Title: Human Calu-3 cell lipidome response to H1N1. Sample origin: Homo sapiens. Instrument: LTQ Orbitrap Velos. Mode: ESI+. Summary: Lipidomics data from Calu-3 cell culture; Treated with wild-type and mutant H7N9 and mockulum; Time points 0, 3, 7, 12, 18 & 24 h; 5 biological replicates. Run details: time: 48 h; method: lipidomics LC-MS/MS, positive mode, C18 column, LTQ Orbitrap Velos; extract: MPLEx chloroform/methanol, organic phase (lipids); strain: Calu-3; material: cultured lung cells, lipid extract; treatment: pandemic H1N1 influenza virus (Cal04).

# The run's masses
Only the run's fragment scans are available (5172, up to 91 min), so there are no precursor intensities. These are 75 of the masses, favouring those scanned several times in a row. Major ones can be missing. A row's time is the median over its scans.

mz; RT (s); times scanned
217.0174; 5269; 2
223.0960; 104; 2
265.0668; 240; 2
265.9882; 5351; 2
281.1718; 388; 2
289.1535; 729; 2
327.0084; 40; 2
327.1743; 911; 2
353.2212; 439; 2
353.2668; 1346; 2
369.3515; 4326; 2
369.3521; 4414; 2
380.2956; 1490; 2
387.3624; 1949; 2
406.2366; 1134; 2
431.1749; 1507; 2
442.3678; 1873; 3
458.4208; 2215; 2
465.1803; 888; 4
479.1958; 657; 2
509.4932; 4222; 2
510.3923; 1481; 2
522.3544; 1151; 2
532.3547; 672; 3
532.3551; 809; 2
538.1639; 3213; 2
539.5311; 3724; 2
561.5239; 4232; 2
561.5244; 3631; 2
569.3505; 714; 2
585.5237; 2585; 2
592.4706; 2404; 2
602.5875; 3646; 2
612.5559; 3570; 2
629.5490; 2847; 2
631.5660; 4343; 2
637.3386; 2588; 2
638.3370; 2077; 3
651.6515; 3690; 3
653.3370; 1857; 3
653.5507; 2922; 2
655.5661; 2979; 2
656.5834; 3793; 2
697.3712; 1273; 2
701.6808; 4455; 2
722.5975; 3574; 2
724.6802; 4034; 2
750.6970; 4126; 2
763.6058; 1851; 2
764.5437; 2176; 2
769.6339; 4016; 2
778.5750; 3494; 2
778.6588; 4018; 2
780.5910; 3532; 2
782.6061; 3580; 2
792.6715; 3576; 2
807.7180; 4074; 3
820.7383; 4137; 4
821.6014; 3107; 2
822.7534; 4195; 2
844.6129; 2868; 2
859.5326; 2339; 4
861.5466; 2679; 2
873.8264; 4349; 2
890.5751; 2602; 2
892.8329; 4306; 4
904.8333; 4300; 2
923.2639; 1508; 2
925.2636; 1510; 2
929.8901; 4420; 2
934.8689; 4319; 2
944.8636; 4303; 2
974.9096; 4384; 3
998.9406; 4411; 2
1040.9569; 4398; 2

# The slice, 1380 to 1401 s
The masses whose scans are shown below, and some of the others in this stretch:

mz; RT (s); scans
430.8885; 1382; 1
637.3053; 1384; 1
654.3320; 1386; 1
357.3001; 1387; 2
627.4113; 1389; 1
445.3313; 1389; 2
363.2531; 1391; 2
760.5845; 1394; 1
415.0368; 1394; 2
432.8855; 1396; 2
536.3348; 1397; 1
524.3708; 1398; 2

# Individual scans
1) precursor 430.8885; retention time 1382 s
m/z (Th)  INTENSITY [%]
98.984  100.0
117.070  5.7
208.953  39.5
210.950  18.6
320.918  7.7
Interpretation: Reads as inorganic or metal-containing ion.

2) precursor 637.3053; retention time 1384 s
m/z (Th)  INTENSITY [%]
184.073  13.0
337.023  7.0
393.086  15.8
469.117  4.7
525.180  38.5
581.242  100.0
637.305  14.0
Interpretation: Best ion formula, uncertain: C33H51O8P2+. Another ion of the same compound would help confirm this.
Fragment ions: 637.305 C33H51O8P2+ precursor; 581.242 C29H43O8P2+; 525.180 C25H35O8P2+; 469.117 C21H27O8P2+; 393.086 C15H23O8P2+; 337.023 C11H15O8P2+

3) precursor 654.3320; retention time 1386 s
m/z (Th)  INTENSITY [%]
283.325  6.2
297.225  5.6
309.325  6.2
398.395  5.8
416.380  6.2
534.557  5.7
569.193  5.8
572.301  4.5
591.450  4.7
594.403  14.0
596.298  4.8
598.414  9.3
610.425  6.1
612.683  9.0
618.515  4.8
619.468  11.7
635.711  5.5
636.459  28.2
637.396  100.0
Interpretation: Best ion formula, uncertain: C33H54NO8P2+. A better scan would help confirm this. Much of the strong signal is not assigned to this ion.

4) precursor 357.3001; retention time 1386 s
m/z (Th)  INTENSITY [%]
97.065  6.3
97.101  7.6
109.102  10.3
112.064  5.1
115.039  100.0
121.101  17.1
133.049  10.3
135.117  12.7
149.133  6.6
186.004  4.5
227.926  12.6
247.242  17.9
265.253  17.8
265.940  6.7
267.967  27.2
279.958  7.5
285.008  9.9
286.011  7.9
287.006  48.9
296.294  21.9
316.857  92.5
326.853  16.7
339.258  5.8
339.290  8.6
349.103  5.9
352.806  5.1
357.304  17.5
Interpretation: Ion C21H41O4+, likely [M+H]+ of C21H40O4; structure open.

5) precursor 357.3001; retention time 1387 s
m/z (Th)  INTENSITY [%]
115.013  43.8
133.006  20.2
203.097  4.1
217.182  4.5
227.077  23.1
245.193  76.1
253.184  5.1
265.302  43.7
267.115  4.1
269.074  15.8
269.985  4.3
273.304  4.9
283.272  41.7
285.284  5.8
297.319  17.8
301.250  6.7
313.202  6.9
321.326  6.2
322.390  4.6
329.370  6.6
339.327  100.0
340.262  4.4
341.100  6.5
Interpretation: Composition C21H41O4+; not identified further. A better scan would help confirm this. Much of the strong signal is not assigned to this ion.

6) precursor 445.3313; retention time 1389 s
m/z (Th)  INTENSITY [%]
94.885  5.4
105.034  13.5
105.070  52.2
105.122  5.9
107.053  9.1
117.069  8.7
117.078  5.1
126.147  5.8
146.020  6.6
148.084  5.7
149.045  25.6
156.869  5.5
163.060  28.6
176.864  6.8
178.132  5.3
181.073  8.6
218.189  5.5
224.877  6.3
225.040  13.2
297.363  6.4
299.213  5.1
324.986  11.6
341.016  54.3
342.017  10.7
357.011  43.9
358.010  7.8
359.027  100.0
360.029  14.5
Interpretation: Reads as siloxane background ion.

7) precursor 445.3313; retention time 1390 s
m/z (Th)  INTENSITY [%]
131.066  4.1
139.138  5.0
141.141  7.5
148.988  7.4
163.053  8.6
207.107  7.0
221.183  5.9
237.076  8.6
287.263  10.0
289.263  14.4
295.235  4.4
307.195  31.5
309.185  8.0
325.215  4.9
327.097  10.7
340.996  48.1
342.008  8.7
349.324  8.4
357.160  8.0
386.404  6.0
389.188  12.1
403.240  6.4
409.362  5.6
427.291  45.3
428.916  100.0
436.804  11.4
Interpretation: Reads as siloxane background ion. A better scan would help confirm this.

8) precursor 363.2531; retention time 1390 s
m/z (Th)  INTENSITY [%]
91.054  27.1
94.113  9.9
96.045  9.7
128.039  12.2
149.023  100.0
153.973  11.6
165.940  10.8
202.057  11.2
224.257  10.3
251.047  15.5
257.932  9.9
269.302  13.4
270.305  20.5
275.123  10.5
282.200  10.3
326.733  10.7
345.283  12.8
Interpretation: Best ion formula, uncertain: C22H35O4+.

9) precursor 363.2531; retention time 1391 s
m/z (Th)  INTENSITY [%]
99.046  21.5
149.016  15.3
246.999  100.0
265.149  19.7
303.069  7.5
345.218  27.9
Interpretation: Best ion formula, uncertain: C22H35O4+. A better scan would help confirm this. Much of the strong signal is not assigned to this ion.

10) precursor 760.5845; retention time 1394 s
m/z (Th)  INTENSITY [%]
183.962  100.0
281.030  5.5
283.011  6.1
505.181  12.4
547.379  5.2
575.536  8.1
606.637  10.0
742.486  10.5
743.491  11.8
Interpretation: Best ion formula, uncertain: C42H83NO8P+. A better scan would help confirm this. Much of the strong signal is not assigned to this ion.

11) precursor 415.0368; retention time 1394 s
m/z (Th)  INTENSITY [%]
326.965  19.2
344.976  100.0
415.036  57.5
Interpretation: Best ion formula, uncertain: C23H12O6P+. Possibly formed in the source.

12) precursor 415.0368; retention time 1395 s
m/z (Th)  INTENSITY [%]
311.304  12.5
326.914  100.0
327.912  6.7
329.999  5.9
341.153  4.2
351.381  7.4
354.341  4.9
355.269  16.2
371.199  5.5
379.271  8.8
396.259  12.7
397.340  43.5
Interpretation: Best ion formula, uncertain: C23H12O6P+. Possibly formed in the source.

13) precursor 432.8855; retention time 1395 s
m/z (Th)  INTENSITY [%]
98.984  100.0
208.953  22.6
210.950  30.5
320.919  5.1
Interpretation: Reads as inorganic or metal-containing ion.

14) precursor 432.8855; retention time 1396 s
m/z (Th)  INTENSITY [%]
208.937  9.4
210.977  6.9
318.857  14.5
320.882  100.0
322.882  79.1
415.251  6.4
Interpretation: Reads as inorganic or metal-containing ion.

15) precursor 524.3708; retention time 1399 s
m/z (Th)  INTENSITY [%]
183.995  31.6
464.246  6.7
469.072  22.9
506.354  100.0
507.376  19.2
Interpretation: Best ion formula, uncertain: C26H55NO7P+.

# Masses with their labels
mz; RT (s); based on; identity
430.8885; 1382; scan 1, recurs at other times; probably an inorganic or metal-containing ion (perhaps background, or a peak's tail)
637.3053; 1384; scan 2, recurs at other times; tentatively C33H51O8P2+ (perhaps background, or a peak's tail)
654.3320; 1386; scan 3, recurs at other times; tentatively C33H54NO8P2+ (the spectrum may be mixed) (perhaps background, or a peak's tail)
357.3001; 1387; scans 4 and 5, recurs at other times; probably C21H40O4 [M+H]+ (perhaps background, or a peak's tail)
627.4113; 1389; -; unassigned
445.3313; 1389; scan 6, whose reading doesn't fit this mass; unassigned
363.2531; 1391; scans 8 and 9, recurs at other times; tentatively C22H35O4+ (perhaps background, or a peak's tail)
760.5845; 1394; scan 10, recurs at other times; tentatively C42H83NO8P+ (the spectrum may be mixed) (perhaps background, or a peak's tail)
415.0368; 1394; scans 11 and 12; tentatively C23H12O6P+
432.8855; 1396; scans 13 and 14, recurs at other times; probably an inorganic or metal-containing ion (perhaps background, or a peak's tail)
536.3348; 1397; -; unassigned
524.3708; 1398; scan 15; tentatively C26H55NO7P+